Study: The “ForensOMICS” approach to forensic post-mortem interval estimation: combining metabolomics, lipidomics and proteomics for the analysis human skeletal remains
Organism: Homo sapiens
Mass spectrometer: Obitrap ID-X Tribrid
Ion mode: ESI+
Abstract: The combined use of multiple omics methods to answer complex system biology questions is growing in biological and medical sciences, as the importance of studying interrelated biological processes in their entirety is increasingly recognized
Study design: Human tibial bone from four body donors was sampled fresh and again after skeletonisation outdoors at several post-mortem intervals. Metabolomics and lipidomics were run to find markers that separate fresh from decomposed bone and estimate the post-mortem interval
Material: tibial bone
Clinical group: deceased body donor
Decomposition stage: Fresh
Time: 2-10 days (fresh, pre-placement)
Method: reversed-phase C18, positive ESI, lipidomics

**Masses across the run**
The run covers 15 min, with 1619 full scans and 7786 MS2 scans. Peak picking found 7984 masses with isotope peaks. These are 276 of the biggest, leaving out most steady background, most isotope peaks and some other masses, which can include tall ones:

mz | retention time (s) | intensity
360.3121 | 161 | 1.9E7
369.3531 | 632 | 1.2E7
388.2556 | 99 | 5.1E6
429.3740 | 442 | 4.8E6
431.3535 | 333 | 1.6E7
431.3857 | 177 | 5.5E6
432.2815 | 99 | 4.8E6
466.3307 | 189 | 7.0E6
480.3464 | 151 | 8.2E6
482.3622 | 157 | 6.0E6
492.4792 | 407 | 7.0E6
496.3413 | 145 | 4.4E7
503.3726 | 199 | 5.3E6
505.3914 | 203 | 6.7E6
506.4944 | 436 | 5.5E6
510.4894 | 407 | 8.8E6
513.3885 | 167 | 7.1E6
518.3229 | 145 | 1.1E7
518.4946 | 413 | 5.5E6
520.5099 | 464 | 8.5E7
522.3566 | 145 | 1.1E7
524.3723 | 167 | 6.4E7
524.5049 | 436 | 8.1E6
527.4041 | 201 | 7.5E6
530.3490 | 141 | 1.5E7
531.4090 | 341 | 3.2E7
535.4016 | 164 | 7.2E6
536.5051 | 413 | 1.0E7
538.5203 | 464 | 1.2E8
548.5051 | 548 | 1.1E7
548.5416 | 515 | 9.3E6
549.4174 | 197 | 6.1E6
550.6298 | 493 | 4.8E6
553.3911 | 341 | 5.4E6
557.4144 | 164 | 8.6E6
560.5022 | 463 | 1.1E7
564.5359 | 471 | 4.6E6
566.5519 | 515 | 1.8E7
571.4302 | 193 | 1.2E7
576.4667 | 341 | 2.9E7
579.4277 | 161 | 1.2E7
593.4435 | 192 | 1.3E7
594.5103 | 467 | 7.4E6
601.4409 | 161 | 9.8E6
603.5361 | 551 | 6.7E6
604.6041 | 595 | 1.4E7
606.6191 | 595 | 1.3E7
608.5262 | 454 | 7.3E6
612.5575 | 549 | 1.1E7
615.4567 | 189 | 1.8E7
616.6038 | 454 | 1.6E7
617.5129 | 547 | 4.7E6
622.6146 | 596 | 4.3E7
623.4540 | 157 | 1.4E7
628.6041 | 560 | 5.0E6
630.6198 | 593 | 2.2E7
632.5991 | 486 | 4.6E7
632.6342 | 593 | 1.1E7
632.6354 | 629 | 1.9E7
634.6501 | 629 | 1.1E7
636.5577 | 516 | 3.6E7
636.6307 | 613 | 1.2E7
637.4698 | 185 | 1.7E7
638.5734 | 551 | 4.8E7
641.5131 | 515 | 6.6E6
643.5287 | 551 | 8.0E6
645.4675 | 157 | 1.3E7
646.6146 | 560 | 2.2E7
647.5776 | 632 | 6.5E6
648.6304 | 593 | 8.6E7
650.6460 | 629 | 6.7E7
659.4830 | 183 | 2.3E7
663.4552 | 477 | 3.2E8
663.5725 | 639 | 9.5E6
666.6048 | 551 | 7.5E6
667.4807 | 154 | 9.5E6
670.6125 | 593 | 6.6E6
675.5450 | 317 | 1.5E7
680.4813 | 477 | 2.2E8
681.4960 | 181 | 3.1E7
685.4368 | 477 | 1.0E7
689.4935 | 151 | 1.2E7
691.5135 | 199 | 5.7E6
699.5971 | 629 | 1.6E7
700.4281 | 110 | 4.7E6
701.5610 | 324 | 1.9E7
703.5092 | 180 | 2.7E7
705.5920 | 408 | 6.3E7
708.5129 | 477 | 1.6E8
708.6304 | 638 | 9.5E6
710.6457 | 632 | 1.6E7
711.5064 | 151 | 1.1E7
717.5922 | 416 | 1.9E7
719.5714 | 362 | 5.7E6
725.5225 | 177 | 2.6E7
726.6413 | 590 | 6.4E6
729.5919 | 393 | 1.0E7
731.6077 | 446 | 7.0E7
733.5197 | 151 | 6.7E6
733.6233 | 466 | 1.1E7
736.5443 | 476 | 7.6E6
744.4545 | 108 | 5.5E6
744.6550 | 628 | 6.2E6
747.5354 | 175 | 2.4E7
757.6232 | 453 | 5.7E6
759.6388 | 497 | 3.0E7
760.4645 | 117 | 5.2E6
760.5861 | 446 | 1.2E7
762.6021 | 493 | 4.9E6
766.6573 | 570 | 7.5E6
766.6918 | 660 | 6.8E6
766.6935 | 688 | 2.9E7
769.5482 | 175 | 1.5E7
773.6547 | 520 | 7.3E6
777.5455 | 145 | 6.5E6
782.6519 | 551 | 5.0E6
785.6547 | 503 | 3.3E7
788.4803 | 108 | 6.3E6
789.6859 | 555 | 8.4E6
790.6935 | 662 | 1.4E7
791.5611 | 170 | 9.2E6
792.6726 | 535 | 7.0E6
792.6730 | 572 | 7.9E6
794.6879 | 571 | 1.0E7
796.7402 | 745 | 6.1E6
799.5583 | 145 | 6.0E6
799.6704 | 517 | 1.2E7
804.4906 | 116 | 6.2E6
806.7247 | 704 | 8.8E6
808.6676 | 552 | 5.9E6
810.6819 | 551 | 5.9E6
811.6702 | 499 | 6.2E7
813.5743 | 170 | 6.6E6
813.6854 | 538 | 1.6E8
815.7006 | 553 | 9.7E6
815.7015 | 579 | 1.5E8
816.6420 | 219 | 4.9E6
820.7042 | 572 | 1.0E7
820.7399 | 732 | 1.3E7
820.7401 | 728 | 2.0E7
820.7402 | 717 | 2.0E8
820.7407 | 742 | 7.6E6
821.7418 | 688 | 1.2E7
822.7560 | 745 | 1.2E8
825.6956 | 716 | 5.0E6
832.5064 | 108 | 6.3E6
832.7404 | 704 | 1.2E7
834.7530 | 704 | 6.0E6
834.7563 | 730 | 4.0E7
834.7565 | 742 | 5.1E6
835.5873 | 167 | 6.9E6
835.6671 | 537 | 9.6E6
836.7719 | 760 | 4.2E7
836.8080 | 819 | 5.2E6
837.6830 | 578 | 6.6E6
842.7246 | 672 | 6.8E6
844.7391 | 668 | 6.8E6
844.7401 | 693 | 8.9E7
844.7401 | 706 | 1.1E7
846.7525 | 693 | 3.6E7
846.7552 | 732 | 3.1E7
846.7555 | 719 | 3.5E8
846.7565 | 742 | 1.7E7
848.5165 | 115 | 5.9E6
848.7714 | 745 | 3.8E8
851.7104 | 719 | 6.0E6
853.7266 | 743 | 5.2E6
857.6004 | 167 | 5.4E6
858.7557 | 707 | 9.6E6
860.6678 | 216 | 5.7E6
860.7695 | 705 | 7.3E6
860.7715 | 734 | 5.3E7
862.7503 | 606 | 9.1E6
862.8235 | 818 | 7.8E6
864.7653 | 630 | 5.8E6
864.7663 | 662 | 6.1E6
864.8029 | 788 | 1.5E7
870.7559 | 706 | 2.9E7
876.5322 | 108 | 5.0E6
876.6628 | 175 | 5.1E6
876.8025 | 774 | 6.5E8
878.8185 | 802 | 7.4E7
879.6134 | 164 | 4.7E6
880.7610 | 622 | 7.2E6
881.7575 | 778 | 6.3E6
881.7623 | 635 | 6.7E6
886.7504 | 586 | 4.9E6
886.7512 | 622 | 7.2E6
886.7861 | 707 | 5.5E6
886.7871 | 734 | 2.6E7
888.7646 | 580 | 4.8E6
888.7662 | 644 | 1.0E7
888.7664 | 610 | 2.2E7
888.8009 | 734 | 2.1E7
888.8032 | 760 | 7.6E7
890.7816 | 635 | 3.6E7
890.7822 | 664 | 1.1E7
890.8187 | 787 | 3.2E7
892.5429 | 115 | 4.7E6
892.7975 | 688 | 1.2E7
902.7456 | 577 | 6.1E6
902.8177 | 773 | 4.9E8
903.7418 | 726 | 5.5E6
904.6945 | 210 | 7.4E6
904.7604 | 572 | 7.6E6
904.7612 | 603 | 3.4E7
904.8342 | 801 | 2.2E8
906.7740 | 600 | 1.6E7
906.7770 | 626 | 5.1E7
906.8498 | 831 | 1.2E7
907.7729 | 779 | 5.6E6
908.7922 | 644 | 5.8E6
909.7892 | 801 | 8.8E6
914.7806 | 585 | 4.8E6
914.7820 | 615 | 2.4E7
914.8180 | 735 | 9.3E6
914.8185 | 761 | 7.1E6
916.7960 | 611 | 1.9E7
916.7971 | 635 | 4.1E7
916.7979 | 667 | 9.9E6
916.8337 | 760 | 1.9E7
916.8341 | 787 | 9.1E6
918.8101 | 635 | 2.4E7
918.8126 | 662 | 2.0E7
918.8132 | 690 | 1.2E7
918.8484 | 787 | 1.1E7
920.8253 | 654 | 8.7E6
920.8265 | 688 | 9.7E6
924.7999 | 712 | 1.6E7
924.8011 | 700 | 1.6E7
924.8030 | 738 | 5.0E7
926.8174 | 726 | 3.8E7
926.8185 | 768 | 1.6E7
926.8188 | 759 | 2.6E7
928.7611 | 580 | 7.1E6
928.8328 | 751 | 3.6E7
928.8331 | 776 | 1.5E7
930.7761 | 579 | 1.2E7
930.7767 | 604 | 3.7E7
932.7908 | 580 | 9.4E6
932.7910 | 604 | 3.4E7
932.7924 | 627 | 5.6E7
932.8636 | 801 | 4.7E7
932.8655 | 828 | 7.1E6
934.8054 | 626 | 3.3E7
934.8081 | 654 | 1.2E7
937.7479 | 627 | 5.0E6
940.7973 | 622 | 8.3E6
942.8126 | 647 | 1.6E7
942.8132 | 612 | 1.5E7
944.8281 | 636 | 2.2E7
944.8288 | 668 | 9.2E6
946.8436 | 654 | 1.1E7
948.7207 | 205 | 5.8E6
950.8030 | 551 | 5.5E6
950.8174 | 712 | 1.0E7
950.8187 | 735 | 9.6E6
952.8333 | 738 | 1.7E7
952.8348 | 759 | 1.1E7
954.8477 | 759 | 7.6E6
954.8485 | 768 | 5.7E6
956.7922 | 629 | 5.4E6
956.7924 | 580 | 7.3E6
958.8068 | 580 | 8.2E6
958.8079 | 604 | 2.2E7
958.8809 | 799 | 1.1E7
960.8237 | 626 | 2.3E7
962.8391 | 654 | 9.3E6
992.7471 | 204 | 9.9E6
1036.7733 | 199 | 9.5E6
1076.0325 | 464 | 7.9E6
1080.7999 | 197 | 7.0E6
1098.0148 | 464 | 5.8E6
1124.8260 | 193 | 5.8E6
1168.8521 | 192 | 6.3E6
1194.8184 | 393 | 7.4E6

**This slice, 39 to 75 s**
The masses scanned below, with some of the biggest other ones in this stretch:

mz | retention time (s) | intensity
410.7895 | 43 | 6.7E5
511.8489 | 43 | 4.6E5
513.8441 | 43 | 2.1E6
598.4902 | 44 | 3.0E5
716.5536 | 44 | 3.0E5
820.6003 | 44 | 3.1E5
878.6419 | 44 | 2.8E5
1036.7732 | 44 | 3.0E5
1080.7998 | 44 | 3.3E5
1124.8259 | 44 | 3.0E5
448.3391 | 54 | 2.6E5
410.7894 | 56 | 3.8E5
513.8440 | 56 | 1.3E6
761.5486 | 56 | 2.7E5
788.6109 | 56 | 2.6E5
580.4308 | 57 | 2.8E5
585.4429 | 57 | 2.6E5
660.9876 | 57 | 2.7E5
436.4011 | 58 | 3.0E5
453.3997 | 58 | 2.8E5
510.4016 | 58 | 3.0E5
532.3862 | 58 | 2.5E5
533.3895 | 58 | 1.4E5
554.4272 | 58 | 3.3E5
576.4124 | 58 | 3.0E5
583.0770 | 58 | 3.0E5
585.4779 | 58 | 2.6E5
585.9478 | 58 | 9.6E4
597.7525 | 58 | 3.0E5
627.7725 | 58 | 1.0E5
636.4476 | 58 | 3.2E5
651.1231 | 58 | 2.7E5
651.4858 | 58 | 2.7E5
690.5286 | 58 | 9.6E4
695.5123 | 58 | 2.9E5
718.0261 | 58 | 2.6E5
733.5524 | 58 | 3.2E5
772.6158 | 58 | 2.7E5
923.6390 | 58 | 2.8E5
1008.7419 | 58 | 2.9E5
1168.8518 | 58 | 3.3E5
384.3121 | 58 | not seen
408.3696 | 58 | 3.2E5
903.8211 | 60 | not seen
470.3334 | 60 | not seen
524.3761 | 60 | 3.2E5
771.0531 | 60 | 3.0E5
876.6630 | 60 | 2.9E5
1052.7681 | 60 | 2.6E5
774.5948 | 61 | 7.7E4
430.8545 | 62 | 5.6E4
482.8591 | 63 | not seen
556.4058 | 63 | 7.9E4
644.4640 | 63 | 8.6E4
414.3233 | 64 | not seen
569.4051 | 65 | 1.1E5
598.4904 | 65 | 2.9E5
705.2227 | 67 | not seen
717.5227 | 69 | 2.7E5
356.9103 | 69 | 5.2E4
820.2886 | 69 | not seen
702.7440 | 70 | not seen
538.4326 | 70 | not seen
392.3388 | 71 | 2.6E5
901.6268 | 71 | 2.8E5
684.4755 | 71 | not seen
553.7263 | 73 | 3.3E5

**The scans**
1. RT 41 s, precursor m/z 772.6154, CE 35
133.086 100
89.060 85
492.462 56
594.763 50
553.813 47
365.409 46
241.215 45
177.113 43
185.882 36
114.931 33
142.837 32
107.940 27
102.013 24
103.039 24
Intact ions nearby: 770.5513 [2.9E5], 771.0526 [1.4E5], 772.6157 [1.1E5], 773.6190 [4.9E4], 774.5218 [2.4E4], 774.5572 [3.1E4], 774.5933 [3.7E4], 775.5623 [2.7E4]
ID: Ion formula probably C40H86NO12+. This spectrum alone may not be enough to confirm it.

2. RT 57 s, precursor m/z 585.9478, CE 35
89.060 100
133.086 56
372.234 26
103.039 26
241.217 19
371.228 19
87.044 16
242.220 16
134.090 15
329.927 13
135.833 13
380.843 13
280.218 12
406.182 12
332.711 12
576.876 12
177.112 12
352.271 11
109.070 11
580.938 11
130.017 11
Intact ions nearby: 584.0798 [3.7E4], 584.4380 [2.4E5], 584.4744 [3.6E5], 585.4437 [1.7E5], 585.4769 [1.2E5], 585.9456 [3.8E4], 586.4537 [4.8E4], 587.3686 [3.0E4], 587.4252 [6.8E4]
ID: Small ions: 103.039 C4H7O3+, 89.060 C4H9O2+, 87.044 C4H7O2+. The spectrum may be mixed.

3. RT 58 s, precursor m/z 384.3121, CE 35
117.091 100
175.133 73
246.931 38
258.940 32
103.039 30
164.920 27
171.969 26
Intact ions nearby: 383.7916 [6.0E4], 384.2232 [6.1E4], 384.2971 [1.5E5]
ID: Ion formula probably C22H42NO4+.
Fragment ions:
m/z 103.039 C4H7O3+
m/z 117.091 C6H13O2+
m/z 175.133 C9H19O3+

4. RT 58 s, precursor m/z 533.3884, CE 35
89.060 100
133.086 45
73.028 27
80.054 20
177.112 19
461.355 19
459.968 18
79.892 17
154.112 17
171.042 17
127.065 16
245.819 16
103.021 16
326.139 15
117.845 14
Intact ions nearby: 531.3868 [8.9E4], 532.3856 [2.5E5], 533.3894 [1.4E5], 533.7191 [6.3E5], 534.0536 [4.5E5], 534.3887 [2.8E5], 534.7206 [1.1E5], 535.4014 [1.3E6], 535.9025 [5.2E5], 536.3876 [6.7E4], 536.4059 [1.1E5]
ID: Small ions: 89.060 C4H9O2+, 73.028 C3H5O2+. The spectrum may be mixed.

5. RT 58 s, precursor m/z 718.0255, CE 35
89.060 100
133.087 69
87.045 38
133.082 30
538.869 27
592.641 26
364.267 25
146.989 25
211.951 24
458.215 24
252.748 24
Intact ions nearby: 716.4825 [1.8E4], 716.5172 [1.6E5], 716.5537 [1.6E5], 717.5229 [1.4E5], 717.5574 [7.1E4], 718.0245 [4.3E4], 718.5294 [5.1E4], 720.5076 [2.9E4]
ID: Small ions: 89.060 C4H9O2+, 87.045 C4H7O2+. The spectrum may be mixed.

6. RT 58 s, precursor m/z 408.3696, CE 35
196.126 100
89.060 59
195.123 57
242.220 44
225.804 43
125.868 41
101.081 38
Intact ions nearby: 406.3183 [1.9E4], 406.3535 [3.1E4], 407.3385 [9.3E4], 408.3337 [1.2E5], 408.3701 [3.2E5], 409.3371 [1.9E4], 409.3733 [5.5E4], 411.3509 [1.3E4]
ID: Ion formula probably C22H50NO5+. This scan alone may not settle the call.

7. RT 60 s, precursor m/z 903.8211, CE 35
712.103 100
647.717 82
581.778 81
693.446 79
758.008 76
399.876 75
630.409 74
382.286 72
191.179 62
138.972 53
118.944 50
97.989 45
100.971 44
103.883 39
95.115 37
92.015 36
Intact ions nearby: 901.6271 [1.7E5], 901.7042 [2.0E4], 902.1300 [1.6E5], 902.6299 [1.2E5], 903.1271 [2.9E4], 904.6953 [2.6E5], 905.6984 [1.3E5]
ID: Ion formula probably C57H108NO6+. What was isolated is the M+1 isotope of that ion.

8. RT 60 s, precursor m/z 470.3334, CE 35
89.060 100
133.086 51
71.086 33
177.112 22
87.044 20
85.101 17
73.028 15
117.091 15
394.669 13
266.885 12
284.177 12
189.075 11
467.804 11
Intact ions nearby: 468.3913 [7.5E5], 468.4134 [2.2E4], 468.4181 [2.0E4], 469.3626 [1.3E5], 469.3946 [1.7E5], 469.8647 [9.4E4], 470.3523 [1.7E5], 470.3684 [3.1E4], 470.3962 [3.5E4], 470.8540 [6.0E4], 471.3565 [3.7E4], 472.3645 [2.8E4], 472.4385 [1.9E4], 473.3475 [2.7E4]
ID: Ion formula probably C22H48NO9+.
Fragment ions:
m/z 71.086 C5H11+
m/z 73.028 C3H5O2+
m/z 85.101 C6H13+
m/z 87.044 C4H7O2+
m/z 89.060 C4H9O2+
m/z 117.091 C6H13O2+
m/z 177.112 C8H17O4+
Ranked candidates for C22H44O9 [M+NH4]+:
CCCCCCOCCOCCOCCOCCOCCOCCOCCOC(C)=O (0.13)
CCCCCCOCCOCCOCCOCCOCCOCCOCCC(=O)OC (0.07)
something else (0.80)

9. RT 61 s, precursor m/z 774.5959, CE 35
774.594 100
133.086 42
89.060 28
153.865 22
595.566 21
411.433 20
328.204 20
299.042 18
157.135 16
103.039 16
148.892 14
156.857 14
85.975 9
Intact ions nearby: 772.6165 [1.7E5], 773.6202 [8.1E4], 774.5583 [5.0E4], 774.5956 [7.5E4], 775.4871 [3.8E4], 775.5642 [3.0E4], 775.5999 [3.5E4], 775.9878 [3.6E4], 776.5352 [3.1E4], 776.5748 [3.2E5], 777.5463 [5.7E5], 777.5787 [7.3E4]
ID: Ion formula probably C39H84NO13+. This scan alone may not settle the call.
Fragment ions:
m/z 89.060 C4H9O2+
m/z 103.039 C4H7O3+
m/z 328.204 C21H28O3+•
m/z 595.566 C38H75O4+
m/z 774.594 C39H84NO13+ (precursor)

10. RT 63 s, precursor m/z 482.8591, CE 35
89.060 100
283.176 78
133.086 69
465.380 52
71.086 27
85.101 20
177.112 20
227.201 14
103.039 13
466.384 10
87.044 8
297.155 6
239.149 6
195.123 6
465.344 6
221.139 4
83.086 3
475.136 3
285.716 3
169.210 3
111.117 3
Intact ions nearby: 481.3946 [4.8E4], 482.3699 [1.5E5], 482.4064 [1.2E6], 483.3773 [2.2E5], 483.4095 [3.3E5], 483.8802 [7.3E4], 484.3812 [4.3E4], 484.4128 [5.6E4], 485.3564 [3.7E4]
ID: Small ions: 103.039 C4H7O3+, 89.060 C4H9O2+, 87.044 C4H7O2+, 85.101 C6H13+, 71.086 C5H11+.

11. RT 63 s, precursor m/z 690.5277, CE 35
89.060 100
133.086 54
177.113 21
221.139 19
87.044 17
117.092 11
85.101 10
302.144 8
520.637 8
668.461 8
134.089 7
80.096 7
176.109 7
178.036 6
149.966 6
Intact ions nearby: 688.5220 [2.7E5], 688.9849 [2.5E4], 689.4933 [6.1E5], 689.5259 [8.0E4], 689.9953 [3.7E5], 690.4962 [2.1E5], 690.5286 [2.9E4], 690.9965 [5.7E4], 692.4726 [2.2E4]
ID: Small ions: 117.092 C6H13O2+, 89.060 C4H9O2+, 87.044 C4H7O2+, 85.101 C6H13+. The spectrum may be mixed.

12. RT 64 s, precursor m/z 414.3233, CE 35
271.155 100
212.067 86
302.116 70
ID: Ion formula probably C23H44NO5+. This scan alone may not settle the call.

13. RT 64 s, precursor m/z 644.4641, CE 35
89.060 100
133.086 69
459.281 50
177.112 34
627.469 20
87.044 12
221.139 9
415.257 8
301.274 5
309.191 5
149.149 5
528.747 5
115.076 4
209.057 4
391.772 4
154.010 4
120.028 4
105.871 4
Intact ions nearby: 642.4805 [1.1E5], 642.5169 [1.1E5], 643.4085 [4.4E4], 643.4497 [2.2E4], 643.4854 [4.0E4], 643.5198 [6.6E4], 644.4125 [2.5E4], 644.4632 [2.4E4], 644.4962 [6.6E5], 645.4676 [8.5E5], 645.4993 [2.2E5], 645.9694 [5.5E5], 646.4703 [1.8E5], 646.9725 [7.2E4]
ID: Small ions: 89.060 C4H9O2+, 87.044 C4H7O2+. The spectrum may be mixed.

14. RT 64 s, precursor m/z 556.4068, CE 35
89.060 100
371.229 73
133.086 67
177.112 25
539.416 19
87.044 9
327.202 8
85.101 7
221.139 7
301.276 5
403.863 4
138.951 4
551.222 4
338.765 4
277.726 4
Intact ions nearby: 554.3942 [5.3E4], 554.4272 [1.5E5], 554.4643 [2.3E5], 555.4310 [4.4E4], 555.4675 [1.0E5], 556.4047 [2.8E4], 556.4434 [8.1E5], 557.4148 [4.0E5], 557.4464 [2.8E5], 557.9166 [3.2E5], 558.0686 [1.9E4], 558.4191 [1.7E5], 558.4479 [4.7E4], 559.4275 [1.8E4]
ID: Small ions: 89.060 C4H9O2+, 87.044 C4H7O2+, 85.101 C6H13+. The spectrum may be mixed.

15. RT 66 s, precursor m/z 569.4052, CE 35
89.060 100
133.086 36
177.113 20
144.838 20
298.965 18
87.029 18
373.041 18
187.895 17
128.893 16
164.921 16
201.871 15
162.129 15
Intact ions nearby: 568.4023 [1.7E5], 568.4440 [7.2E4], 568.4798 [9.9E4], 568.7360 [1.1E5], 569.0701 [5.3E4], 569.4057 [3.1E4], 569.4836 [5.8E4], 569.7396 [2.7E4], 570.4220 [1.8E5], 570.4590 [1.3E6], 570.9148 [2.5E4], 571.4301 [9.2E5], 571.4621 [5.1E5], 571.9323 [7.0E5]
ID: Ion formula probably C32H57O8+. The spectrum may be mixed.

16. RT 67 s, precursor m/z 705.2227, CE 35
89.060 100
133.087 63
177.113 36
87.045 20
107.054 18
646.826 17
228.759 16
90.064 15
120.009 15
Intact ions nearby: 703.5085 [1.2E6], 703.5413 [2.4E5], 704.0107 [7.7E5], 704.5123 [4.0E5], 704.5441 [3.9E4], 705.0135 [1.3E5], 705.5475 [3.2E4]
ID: Small ions: 89.060 C4H9O2+, 87.045 C4H7O2+.

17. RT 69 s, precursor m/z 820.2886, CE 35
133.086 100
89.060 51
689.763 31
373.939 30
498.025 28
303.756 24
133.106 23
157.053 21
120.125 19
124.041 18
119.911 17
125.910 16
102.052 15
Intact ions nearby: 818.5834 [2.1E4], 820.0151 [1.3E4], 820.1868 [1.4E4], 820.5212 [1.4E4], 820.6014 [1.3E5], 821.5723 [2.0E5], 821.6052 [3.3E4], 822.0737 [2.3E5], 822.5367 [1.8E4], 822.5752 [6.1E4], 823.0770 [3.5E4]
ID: Small ions: 89.060 C4H9O2+.

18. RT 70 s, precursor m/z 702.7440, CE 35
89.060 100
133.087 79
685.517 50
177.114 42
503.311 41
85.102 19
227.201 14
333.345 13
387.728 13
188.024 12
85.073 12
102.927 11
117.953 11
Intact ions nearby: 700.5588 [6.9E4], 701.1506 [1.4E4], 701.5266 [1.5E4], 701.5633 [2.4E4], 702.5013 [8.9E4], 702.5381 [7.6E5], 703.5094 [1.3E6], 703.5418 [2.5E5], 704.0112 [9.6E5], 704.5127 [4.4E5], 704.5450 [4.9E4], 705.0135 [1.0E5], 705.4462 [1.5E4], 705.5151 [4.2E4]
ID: Small ions: 89.060 C4H9O2+, 85.102 C6H13+.

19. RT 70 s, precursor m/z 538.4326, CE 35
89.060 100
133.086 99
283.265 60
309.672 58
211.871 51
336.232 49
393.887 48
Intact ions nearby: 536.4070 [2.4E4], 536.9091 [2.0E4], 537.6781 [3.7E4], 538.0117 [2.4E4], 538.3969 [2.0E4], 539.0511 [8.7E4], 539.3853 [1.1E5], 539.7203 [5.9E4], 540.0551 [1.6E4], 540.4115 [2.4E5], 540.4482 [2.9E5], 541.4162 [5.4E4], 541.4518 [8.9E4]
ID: Ion formula probably C28H60NO8+. This ion alone may not settle the call.

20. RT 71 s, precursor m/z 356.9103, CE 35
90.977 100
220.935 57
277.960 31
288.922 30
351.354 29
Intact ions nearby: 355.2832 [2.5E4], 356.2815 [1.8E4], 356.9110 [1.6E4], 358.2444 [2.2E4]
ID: Likely inorganic or metal-containing ion. The spectrum may be mixed.

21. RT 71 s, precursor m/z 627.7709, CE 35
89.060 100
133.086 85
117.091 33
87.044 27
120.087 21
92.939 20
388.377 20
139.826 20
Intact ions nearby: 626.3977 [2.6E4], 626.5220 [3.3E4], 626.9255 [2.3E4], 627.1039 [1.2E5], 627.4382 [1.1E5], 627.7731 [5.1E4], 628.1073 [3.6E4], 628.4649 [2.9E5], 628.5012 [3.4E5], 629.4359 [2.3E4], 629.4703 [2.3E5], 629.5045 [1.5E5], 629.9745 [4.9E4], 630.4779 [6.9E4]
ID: Small ions: 117.091 C6H13O2+, 89.060 C4H9O2+, 87.044 C4H7O2+. The spectrum may be mixed.

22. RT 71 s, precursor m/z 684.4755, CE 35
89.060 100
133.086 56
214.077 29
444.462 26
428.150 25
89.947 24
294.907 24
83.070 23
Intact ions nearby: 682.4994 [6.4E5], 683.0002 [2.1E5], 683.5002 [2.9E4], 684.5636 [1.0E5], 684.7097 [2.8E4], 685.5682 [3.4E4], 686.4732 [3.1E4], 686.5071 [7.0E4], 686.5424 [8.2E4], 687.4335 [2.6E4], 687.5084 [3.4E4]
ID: Small ions: 89.060 C4H9O2+.

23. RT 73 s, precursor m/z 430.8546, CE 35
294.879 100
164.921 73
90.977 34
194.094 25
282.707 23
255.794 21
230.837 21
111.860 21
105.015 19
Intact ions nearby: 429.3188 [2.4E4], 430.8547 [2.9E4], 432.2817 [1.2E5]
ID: Likely inorganic or metal-containing ion.

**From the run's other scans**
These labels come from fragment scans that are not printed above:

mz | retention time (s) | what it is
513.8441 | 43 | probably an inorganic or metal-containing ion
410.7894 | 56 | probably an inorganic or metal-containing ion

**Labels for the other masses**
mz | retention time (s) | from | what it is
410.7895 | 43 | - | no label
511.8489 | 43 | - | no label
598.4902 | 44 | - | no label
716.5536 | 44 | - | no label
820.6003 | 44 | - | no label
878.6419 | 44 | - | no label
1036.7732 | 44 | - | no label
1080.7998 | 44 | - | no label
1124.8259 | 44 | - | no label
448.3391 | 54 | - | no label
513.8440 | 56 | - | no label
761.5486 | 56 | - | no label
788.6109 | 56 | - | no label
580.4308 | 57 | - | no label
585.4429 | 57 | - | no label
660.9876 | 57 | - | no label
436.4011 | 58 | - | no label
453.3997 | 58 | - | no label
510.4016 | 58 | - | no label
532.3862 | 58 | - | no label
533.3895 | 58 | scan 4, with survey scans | probably an isotope peak of 532.3862
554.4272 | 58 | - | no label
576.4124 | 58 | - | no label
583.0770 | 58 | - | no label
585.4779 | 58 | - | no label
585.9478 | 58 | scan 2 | no label
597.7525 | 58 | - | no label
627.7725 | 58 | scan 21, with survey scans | probably an isotope peak of 627.1035
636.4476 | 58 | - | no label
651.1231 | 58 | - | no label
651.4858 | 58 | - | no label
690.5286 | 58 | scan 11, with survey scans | probably an isotope peak of 689.5256
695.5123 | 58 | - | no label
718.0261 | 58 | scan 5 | no label
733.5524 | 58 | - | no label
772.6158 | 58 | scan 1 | tentatively C40H86NO12+
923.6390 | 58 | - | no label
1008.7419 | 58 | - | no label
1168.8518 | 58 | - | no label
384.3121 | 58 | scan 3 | tentatively C22H42NO4+ (not in the survey scan, so doubtful)
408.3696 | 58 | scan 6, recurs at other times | tentatively C22H50NO5+ (perhaps background, or a peak's tail)
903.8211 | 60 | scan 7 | perhaps an isotope peak of C57H108NO6+ (not in the survey scan, so doubtful)
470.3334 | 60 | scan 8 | tentatively C22H48NO9+ (not in the survey scan, so doubtful)
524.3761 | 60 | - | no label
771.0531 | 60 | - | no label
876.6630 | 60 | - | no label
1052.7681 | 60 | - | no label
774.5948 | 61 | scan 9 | tentatively C39H84NO13+
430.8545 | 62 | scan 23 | probably an inorganic or metal-containing ion
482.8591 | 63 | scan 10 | no label
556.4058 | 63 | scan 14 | no label
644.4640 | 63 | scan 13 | no label
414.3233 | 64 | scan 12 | tentatively C23H44NO5+ (not in the survey scan, so doubtful)
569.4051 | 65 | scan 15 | tentatively C32H57O8+ (the spectrum may be mixed)
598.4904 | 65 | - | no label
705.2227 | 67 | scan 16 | no label
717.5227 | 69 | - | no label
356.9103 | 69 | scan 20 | probably an inorganic or metal-containing ion
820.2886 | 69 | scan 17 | no label
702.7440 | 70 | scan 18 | no label
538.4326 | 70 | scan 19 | tentatively C28H60NO8+ (not in the survey scan, so doubtful)
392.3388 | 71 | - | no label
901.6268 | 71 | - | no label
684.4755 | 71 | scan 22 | no label
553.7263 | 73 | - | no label